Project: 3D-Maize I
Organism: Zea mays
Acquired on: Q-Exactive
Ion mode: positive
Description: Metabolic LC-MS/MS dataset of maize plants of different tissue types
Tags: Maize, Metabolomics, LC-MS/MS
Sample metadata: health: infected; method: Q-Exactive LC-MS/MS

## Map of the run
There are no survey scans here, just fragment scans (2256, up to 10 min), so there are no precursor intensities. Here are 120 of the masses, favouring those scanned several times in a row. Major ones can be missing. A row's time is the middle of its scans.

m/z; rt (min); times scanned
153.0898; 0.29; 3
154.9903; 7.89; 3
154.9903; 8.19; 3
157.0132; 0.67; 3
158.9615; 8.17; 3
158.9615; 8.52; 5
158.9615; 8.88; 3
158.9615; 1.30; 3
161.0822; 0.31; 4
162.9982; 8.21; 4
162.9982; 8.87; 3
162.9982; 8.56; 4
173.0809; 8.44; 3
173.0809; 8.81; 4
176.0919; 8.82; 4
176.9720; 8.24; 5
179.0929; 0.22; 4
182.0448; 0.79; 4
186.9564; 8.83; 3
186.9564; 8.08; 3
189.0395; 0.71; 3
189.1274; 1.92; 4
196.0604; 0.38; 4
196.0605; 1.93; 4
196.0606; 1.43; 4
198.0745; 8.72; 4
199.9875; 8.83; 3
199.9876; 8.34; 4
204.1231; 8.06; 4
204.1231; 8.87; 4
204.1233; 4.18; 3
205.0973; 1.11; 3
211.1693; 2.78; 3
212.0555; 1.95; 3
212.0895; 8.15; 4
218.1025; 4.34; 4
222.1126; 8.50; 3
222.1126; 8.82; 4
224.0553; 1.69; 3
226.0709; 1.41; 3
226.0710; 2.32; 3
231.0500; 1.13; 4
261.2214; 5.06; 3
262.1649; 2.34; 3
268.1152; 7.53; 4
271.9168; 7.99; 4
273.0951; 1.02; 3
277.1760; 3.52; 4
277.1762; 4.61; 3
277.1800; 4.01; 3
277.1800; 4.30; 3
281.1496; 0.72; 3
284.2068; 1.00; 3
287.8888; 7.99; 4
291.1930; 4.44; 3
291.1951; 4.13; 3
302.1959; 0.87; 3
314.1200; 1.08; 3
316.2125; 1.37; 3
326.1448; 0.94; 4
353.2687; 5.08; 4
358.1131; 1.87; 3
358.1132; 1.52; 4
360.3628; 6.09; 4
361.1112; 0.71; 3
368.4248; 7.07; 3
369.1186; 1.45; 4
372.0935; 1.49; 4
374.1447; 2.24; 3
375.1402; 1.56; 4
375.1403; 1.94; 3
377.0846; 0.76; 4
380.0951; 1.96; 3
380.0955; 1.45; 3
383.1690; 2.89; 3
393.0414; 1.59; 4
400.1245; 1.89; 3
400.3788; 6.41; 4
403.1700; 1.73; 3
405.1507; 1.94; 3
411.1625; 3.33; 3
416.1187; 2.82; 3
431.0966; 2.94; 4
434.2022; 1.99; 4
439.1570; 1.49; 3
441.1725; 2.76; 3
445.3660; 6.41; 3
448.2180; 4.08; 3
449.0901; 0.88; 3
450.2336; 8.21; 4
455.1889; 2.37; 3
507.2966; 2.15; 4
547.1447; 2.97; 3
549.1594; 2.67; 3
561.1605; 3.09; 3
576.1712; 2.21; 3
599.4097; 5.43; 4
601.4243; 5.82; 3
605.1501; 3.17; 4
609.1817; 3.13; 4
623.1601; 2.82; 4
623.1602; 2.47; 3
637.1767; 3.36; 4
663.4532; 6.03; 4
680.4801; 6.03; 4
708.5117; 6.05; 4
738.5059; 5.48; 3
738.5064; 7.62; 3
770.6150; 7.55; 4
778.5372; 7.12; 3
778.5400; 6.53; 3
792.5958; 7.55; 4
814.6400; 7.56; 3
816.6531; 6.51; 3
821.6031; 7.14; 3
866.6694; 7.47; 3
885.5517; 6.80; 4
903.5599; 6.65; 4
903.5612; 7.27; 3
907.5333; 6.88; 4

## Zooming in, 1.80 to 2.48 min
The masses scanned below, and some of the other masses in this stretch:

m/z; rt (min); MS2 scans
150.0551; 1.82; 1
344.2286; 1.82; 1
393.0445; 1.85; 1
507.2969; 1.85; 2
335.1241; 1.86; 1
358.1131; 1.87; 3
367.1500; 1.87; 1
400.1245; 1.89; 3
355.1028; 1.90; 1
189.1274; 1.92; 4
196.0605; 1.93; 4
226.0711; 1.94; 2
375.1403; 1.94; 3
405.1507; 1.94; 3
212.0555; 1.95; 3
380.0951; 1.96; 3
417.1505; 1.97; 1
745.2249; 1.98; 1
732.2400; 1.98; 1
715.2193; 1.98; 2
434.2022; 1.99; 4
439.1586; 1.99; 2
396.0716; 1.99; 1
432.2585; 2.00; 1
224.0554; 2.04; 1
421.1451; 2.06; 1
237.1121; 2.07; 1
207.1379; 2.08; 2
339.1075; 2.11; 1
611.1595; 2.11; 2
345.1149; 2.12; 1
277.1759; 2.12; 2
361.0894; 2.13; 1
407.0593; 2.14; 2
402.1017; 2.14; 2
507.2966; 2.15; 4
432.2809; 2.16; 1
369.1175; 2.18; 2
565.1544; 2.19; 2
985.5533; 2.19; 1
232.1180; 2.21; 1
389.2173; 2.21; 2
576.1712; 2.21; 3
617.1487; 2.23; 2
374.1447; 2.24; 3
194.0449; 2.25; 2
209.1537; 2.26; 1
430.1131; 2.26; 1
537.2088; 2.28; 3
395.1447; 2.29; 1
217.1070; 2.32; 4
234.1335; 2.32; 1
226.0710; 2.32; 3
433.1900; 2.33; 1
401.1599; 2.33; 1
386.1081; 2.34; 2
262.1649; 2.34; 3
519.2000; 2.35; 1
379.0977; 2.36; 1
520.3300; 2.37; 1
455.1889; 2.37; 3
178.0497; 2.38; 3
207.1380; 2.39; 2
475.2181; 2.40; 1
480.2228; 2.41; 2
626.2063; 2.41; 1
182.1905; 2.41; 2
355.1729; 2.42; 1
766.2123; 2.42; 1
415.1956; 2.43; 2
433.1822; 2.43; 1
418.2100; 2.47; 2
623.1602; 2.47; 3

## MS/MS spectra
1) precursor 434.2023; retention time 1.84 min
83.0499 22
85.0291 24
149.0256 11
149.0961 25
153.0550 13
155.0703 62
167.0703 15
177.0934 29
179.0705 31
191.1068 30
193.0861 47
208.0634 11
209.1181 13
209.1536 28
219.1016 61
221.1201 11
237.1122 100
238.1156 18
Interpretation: Ion C19H32NO10+, likely [M+NH4]+ of C19H28O10; structure open.
Assigned peaks:
  83.0499: C5H7O+
  85.0291: C4H5O2+
  149.0961: C10H13O+
  153.0550: C8H9O3+
  155.0703: C8H11O3+
  167.0703: C9H11O3+
  179.0705: C10H11O3+
  191.1068: C12H15O2+
  193.0861: C11H13O3+
  209.1181: C12H17O3+
  209.1536: C13H21O2+
  219.1016: C13H15O3+
  221.1201: C16H15N+•
  237.1122: C13H17O4+ (C6H15NO6 lost)

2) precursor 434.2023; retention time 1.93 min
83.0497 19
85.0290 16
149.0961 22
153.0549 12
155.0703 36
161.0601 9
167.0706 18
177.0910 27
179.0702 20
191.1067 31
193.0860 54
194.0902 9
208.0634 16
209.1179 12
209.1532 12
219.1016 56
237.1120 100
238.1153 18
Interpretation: Ion C19H32NO10+, likely [M+NH4]+ of C19H28O10; structure open.
Assigned peaks:
  83.0497: C5H7O+
  85.0290: C4H5O2+
  149.0961: C10H13O+
  153.0549: C8H9O3+
  155.0703: C8H11O3+
  161.0601: C10H9O2+
  167.0706: C9H11O3+
  177.0910: C11H13O2+
  179.0702: C10H11O3+
  191.1067: C12H15O2+
  193.0860: C11H13O3+
  209.1179: C12H17O3+
  209.1532: C13H21O2+
  219.1016: C13H15O3+
  237.1120: C13H17O4+ (C6H15NO6 lost)

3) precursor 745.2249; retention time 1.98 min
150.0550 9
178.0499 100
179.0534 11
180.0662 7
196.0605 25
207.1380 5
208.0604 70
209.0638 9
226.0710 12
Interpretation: Tentative formulas, best first: C26H41N4O21+, score 0.12. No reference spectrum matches.

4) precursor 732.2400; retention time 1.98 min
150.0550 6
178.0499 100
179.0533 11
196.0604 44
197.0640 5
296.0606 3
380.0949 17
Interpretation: Tentative formulas, best first: C37H38N3O13+, score 0.15. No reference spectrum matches.

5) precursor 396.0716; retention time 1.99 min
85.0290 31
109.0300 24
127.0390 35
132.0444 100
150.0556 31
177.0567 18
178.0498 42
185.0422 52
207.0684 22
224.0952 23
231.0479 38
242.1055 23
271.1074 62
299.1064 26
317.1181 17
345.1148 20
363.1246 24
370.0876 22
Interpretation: Low-mass fragments fit 127.0390 C6H7O3+, 85.0290 C4H5O2+. No formula scored well. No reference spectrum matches.

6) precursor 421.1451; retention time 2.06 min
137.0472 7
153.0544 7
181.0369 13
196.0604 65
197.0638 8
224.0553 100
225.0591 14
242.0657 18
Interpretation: The ion is C16H25N2O11+.
Assigned peaks:
  153.0544: C8H9O3+
  181.0369: C8H7NO4+•
  196.0604: C9H10NO4+
  224.0553: C10H10NO5+ (C6H15NO6 lost)
  242.0657: C10H12NO6+ (C6H13NO5 lost)

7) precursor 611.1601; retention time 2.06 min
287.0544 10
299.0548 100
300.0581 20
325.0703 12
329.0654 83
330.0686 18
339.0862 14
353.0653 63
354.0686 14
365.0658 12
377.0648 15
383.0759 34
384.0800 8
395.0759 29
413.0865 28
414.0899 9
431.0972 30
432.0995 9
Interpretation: The ion is C27H31O16+. Likely class: Flavonoids.
Assigned peaks:
  287.0544: C15H11O6+
  299.0548: C16H11O6+
  325.0703: C18H13O6+
  329.0654: C17H13O7+
  339.0862: C19H15O6+
  353.0653: C19H13O7+
  383.0759: C20H15O8+
  413.0865: C21H17O9+ (C6H14O7 lost)
  431.0972: C21H19O10+ (C6H12O6 lost)

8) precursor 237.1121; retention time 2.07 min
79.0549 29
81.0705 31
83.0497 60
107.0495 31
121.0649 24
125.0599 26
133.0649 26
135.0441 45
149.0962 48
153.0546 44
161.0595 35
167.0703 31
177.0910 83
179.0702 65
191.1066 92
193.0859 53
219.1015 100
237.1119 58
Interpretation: The ion is C13H17O4+.
Assigned peaks:
  79.0549: C6H7+ (C7H10O4 lost)
  81.0705: C6H9+ (C7H8O4 lost)
  83.0497: C5H7O+ (C8H10O3 lost)
  107.0495: C7H7O+ (C6H10O3 lost)
  121.0649: C8H9O+ (C5H8O3 lost)
  125.0599: C7H9O2+ (C6H8O2 lost)
  133.0649: C9H9O+ (C4H8O3 lost)
  135.0441: C8H7O2+ (C5H10O2 lost)
  149.0962: C10H13O+ (C3H4O3 lost)
  153.0546: C8H9O3+ (C5H8O lost)
  161.0595: C10H9O2+ (C3H8O2 lost)
  167.0703: C9H11O3+ (C4H6O lost)
  177.0910: C11H13O2+ (C2H4O2 lost)
  179.0702: C10H11O3+ (C3H6O lost)
  191.1066: C12H15O2+ (CH2O2 lost)
  193.0859: C11H13O3+ (C2H4O lost)
  219.1015: C13H15O3+ (H2O lost)
  237.1119: C13H17O4+ precursor

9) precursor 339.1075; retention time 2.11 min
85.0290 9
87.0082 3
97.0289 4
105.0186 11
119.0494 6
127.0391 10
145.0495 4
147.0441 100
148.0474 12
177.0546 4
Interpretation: The ion is C16H19O8+.
Assigned peaks:
  85.0290: C4H5O2+
  97.0289: C5H5O2+
  105.0186: C3H5O4+
  119.0494: C8H7O+
  127.0391: C6H7O3+
  147.0441: C9H7O2+ (C7H12O6 lost)
  177.0546: C10H9O3+ (C6H10O5 lost)

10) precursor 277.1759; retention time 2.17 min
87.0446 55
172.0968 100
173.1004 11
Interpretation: Best ion formula, uncertain: C12H25N2O5+.
Assigned peaks:
  87.0446: C4H7O2+ (C8H18N2O3 lost)
  172.0968: C8H14NO3+ (C4H11NO2 lost)

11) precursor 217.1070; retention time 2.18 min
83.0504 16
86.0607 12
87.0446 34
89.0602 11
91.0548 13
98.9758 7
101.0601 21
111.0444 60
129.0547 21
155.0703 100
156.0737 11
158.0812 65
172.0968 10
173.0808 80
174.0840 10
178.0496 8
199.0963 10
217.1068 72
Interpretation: [M+H]+ of C10H16O5; best candidate, uncertain: Lactone G (AA-DEG), O=C1CCCCC(=O)OCCOCCO1. This scan alone may not settle the call.
Assigned peaks:
  87.0446: C4H7O2+ (C6H10O3 lost)
  89.0602: C4H9O2+ (C6H8O3 lost)
  91.0548: C7H7+
  101.0601: C5H9O2+ (C5H8O3 lost)
  111.0444: C6H7O2+ (C4H10O3 lost)
  129.0547: C6H9O3+ (C4H8O2 lost)
  155.0703: C8H11O3+ (C2H6O2 lost)
  173.0808: C8H13O4+ (C2H4O lost)
  199.0963: C10H15O4+ (H2O lost)
  217.1068: C10H17O5+ precursor
Chance of each structure for C10H16O5 [M+H]+:
  Lactone G (AA-DEG), O=C1CCCCC(=O)OCCOCCO1: 0.58
  other: 0.42

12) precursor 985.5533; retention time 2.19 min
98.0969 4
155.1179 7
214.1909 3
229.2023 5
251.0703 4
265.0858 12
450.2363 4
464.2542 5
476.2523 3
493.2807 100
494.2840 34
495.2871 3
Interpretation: Best ion formula, uncertain: C56H73N8O8+.
Assigned peaks:
  155.1179: C8H15N2O+
  229.2023: C11H25N4O+
  251.0703: C16H11O3+

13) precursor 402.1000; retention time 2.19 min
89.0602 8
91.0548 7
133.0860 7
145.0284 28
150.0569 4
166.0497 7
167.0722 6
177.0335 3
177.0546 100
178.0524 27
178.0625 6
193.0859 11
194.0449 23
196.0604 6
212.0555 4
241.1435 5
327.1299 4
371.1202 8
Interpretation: Low-mass fragments fit 133.0860 C6H13O3+, 91.0548 C7H7+, 89.0602 C4H9O2+. No formula scored well. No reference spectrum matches.

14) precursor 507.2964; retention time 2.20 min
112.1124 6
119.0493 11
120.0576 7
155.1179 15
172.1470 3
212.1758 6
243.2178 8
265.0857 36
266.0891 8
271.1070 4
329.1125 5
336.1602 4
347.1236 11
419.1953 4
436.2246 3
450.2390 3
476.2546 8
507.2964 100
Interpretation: Losses from the precursor: CH5N to 476.2546. Low-mass fragments fit 112.1124 C7H14N+. No formula scored well. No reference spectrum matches.

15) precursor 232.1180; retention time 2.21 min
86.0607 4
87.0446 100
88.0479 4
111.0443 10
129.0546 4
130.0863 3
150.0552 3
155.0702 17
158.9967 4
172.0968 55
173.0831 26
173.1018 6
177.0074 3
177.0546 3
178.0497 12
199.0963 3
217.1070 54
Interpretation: Ion C10H18NO5+, likely [M+H]+ of C10H17NO5; structure open.
Assigned peaks:
  86.0607: C4H8NO+ (C6H10O4 lost)
  87.0446: C4H7O2+ (C6H11NO3 lost)
  111.0443: C6H7O2+ (C4H11NO3 lost)
  129.0546: C6H9O3+ (C4H9NO2 lost)
  155.0702: C8H11O3+ (C2H7NO2 lost)
  172.0968: C8H14NO3+ (C2H4O2 lost)
Chance of each structure for C10H17NO5 [M+H]+:
  2-[acetyl(2-acetyloxyethyl)amino]ethyl acetate, CC(=O)OCCN(CCOC(C)=O)C(C)=O: 0.15
  other: 0.85

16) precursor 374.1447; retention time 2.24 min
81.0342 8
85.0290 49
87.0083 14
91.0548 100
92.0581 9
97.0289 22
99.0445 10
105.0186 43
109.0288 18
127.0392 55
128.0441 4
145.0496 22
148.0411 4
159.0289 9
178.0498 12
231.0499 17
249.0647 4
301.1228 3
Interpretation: Tentatively O=C(O)CC(=O)OCC1OC(OCc2ccccc2)C(O)C(O)C1O or a related isomer (C16H20O9, [M+NH4]+).
Assigned peaks:
  81.0342: C5H5O+
  85.0290: C4H5O2+
  87.0083: C3H3O3+
  91.0548: C7H7+
  97.0289: C5H5O2+
  99.0445: C5H7O2+
  105.0186: C3H5O4+
  109.0288: C6H5O2+
  127.0392: C6H7O3+
  145.0496: C6H9O4+
  159.0289: C6H7O5+
  178.0498: C9H8NO3+ (C7H16O6 lost)
  231.0499: C9H11O7+ (C7H13NO2 lost)

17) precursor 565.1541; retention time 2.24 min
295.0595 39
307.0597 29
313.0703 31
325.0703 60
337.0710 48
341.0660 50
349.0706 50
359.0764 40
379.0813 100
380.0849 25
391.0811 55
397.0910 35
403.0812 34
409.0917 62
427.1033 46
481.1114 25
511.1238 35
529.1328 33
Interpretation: The ion is C26H29O14+.
Assigned peaks:
  295.0595: C17H11O5+
  307.0597: C18H11O5+
  313.0703: C17H13O6+
  325.0703: C18H13O6+
  337.0710: C19H13O6+
  341.0660: C18H13O7+
  359.0764: C18H15O8+
  397.0910: C21H17O8+ (C5H12O6 lost)
  403.0812: C23H15O7+
  427.1033: C22H19O9+ (C4H10O5 lost)
  481.1114: C25H21O10+
  511.1238: C26H23O11+ (3 H2O lost)
  529.1328: C26H25O12+ (2 H2O lost)

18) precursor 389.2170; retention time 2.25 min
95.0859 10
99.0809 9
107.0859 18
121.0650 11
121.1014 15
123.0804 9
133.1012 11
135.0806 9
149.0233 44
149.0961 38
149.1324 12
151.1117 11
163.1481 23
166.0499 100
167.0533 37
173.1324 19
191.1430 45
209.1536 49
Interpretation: Ion C19H33O8+, likely [M+H]+ of C19H32O8; structure open.
Assigned peaks:
  95.0859: C7H11+
  99.0809: C6H11O+
  107.0859: C8H11+
  121.0650: C8H9O+
  121.1014: C9H13+
  123.0804: C8H11O+
  133.1012: C10H13+
  135.0806: C9H11O+
  149.0233: C8H5O3+
  149.0961: C10H13O+
  149.1324: C11H17+
  151.1117: C10H15O+
  163.1481: C12H19+
  173.1324: C13H17+
  191.1430: C13H19O+ (C6H14O7 lost)
  209.1536: C13H21O2+ (C6H12O6 lost)

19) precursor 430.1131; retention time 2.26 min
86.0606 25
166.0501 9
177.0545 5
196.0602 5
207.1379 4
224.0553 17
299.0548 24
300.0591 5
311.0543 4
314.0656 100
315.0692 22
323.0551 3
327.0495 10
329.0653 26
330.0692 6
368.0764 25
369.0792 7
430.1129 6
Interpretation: Best ion formula, uncertain: C21H20NO9+.
Assigned peaks:
  86.0606: C4H8NO+
  166.0501: C8H8NO3+
  177.0545: C10H9O3+
  196.0602: C9H10NO4+
  224.0553: C10H10NO5+
  299.0548: C16H11O6+ (C5H9NO3 lost)
  311.0543: C17H11O6+ (C4H9NO3 lost)
  314.0656: C16H12NO6+ (C5H8O3 lost)
  327.0495: C17H11O7+ (C4H9NO2 lost)
  329.0653: C17H13O7+ (C4H7NO2 lost)
  368.0764: C19H14NO7+ (C2H6O2 lost)
  430.1129: C21H20NO9+ precursor

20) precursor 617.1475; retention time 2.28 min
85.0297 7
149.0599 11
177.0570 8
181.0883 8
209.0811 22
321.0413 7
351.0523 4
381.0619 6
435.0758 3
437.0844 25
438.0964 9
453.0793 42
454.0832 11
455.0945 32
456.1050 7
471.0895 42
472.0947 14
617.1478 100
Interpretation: [M+Na]+ of C27H30O15; probably 2''-O-rhamnosylisoorietin, CC1OC(OC2C(c3c(O)cc4oc(-c5ccc(O)c(O)c5)cc(=O)c4c3O)OC(CO)C(O)C2O)C(O)C(O)C1O or a near isomer.
Assigned peaks:
  149.0599: C9H9O2+
  209.0811: C11H13O4+
  351.0523: C10H16NaO12+
  381.0619: C20H13O8+
  437.0844: C21H18NaO9+ (C6H12O6 lost)
  453.0793: C21H18NaO10+ (C6H12O5 lost)
  455.0945: C21H20NaO10+ (C6H10O5 lost)
  471.0895: C21H20NaO11+ (C6H10O4 lost)
  617.1478: C27H30NaO15+ precursor

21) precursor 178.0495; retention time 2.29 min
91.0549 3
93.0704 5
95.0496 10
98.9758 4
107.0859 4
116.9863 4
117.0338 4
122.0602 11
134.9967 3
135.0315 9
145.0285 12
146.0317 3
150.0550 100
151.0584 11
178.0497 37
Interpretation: Ion C9H8NO3+, likely [M+H]+ of C9H7NO3; structure open.
Assigned peaks:
  95.0496: C6H7O+ (C3HNO2 lost)
  117.0338: C8H5O+ (CH3NO2 lost)
  122.0602: C7H8NO+ (C2O2 lost)
  150.0550: C8H8NO2+ (CO lost)
  178.0497: C9H8NO3+ precursor
Chance of each structure for C9H7NO3 [M+H]+:
  5-Methoxyisatin, COc1ccc2c(c1)C(=O)C(=O)N2: 0.18
  other: 0.82

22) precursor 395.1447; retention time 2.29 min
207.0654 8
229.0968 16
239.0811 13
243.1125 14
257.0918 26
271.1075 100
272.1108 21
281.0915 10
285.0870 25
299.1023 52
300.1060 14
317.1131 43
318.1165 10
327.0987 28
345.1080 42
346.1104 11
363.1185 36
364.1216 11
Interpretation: Ion C18H23N2O8+, likely [M+H]+ of C18H22N2O8; structure open.
Assigned peaks:
  207.0654: C11H11O4+ (C7H12N2O4 lost)
  229.0968: C13H13N2O2+ (C5H10O6 lost)
  243.1125: C14H15N2O2+ (C4H8O6 lost)
  257.0918: C14H13N2O3+ (C4H10O5 lost)
  271.1075: C15H15N2O3+ (C3H8O5 lost)
  281.0915: C16H13N2O3+
  285.0870: C15H13N2O4+
  299.1023: C16H15N2O4+
  317.1131: C16H17N2O5+ (C2H6O3 lost)
  327.0987: C17H15N2O5+
  345.1080: C17H17N2O6+
  363.1185: C17H19N2O7+ (CH4O lost)

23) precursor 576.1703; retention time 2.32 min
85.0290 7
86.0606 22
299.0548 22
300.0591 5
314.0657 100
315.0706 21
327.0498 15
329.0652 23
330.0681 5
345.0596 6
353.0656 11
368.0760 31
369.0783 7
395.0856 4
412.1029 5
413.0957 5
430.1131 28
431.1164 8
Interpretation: Best ion formula, uncertain: C27H30NO13+. This ion alone may not settle the call.
Assigned peaks:
  85.0290: C4H5O2+
  86.0606: C4H8NO+
  299.0548: C16H11O6+
  314.0657: C16H12NO6+
  327.0498: C17H11O7+
  329.0652: C17H13O7+
  345.0596: C17H13O8+
  353.0656: C19H13O7+
  368.0760: C19H14NO7+
  412.1029: C21H18NO8+ (C6H12O5 lost)
  430.1131: C21H20NO9+ (C6H10O4 lost)

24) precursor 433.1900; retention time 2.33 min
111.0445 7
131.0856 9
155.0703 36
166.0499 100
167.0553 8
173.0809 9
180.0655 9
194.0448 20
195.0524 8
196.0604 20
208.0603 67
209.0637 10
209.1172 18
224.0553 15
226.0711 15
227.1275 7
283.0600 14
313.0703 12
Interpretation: Low-mass fragments fit 131.0856 C10H11+, 111.0445 C6H7O2+. No formula scored well. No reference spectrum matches.

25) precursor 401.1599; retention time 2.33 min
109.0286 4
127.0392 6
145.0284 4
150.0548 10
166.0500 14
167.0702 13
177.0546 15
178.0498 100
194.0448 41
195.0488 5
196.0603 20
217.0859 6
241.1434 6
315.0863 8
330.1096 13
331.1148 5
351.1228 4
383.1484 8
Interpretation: The ion is C22H25O7+. This scan alone may not settle the call. Some main peaks are unassigned, so the spectrum may be mixed.

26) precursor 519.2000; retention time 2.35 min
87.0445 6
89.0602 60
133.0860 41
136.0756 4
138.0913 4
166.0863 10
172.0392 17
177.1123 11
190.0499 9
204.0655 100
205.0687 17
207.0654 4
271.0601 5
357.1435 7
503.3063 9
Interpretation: Low-mass fragments fit 133.0860 C6H13O3+, 89.0602 C4H9O2+, 87.0445 C4H7O2+. Commonly read as 133.0860 (polyethylene glycol unit), 89.0602 (polyethylene glycol unit), though other structures fit. No formula scored well. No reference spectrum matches.

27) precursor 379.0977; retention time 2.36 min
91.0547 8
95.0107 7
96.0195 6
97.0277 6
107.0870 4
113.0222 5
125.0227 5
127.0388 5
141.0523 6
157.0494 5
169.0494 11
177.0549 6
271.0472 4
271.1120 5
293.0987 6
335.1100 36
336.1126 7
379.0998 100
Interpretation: Ion C16H20NaO9+, likely [M+Na]+ of C16H20O9; structure open. This scan alone may not settle the call.
Assigned peaks:
  91.0547: C7H7+
  95.0107: C3H4NaO2+
  97.0277: C5H5O2+
  125.0227: C6H5O3+
  127.0388: C6H7O3+
  141.0523: C5H10NaO3+
  157.0494: C7H9O4+
  169.0494: C8H9O4+
  177.0549: C10H9O3+
  293.0987: C13H18NaO6+ (C3H2O3 lost)
  335.1100: C15H20NaO7+ (CO2 lost)
  379.0998: C16H20NaO9+ precursor
Chance of each structure for C16H20O9 [M+Na]+:
  O=C(O)CC(=O)OCC1OC(OCc2ccccc2)C(O)C(O)C1O: 0.46
  other: 0.54

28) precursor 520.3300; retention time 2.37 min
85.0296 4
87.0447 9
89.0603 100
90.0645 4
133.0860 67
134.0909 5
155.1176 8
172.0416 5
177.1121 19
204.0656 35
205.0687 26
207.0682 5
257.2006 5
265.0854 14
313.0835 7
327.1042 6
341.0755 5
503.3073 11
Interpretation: The ion is C22H50NO12+.
Assigned peaks:
  87.0447: C4H7O2+
  89.0603: C4H9O2+
  133.0860: C6H13O3+
  177.1121: C8H17O4+
  204.0656: C11H10NO3+
  503.3073: C22H47O12+ (NH3 lost)

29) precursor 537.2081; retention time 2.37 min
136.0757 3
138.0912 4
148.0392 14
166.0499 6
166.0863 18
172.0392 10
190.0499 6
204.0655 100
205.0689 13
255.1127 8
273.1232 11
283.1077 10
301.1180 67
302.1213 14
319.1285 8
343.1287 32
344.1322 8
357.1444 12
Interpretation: Best ion formula, uncertain: C25H33N2O11+.
Assigned peaks:
  138.0912: C8H12NO+
  148.0392: C8H6NO2+
  166.0499: C8H8NO3+
  166.0863: C9H12NO2+
  172.0392: C10H6NO2+
  190.0499: C10H8NO3+
  204.0655: C11H10NO3+
  255.1127: C15H15N2O2+
  273.1232: C15H17N2O3+
  283.1077: C16H15N2O3+
  301.1180: C16H17N2O4+
  319.1285: C16H19N2O5+
  343.1287: C18H19N2O5+ (C7H14O6 lost)
  357.1444: C19H21N2O5+ (C6H12O6 lost)

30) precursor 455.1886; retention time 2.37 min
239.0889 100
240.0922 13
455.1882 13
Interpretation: Reads as metal adduct ion.

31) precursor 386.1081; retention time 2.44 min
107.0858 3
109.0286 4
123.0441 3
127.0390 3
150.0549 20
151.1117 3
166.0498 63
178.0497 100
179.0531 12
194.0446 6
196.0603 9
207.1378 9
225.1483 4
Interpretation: The ion is C16H20NO10+.
Assigned peaks:
  150.0549: C8H8NO2+
  166.0498: C8H8NO3+
  178.0497: C9H8NO3+
  194.0446: C9H8NO4+ (C7H12O6 lost)
  196.0603: C9H10NO4+ (C7H10O6 lost)
  207.1378: C13H19O2+ (C3HNO8 lost)

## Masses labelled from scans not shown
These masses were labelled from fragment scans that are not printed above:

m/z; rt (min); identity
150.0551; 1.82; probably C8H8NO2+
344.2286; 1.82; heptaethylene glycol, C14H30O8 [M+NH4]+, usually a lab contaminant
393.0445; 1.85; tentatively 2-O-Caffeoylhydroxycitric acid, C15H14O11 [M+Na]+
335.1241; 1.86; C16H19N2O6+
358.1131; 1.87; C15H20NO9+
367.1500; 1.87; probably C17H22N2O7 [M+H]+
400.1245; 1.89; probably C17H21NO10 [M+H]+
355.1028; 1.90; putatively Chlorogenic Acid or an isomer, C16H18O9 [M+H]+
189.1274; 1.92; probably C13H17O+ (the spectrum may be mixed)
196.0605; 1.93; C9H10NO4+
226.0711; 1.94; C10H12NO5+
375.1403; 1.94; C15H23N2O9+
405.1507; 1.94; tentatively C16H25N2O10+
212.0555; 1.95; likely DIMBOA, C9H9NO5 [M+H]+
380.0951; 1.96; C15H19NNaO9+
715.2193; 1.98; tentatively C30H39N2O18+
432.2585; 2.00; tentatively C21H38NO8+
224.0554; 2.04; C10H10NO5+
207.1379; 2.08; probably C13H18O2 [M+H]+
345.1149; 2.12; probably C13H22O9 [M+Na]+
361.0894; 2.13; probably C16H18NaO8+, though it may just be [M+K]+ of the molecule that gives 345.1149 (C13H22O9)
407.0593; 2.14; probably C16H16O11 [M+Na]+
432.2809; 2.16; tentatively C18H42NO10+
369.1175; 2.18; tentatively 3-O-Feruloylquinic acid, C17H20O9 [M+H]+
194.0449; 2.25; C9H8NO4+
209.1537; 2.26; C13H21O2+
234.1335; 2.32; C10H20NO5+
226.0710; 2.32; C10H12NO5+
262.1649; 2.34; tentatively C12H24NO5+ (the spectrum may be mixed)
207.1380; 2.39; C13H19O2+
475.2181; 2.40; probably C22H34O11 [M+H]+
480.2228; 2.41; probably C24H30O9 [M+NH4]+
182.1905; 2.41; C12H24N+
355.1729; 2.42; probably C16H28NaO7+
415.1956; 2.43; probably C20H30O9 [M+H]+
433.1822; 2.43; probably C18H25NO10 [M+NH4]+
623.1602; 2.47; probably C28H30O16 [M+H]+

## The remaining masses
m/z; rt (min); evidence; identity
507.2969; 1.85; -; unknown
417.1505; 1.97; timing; probably [M+NH4]+ of the molecule that gives 400.1245 (C17H21NO10)
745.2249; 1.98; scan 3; unknown
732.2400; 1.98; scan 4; unknown
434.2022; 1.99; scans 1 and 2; probably C19H28O10 [M+NH4]+
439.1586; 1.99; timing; probably [M+Na]+ of the molecule that gives 434.2022 (C19H28O10)
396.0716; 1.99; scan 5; unknown
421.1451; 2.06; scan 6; C16H25N2O11+
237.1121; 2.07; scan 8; C13H17O4+
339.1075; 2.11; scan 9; C16H19O8+
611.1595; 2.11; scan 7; C27H31O16+
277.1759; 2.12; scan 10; tentatively C12H25N2O5+
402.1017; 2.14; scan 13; unknown
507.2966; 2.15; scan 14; unknown
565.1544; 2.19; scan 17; C26H29O14+
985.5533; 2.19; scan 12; tentatively C56H73N8O8+
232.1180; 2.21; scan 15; probably C10H17NO5 [M+H]+
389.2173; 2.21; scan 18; probably C19H32O8 [M+H]+
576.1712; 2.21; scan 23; tentatively C27H30NO13+
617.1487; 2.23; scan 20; likely 2''-O-rhamnosylisoorietin or an isomer, C27H30O15 [M+Na]+
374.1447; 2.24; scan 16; tentatively O=C(O)CC(=O)OCC1OC(OCc2ccccc2)C(O)C(O)C1O or an isomer, C16H20O9 [M+NH4]+
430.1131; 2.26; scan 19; tentatively C21H20NO9+
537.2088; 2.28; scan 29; tentatively C25H33N2O11+
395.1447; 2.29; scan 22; probably C18H22N2O8 [M+H]+
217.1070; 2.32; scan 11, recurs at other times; tentatively Lactone G (AA-DEG), C10H16O5 [M+H]+, usually a lab contaminant (perhaps background, or a peak's tail)
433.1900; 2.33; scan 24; unknown
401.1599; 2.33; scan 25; probably C22H25O7+ (the spectrum may be mixed)
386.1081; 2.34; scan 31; C16H20NO10+
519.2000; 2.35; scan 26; unknown
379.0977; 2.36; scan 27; probably C16H20O9 [M+Na]+
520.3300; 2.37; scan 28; C22H50NO12+
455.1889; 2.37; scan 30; probably a metal adduct ion
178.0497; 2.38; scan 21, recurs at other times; probably C9H7NO3 [M+H]+ (perhaps background, or a peak's tail)
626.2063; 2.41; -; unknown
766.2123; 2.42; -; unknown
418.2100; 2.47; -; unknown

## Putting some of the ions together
- At 1.89 min, 2 masses probably come from one molecule, C17H21NO10: 400.1245 [M+H]+ and 417.1505 [M+NH4]+.
- At 1.99 min, 2 masses probably come from one molecule, C19H28O10: 434.2022 [M+NH4]+ and 439.1586 [M+Na]+.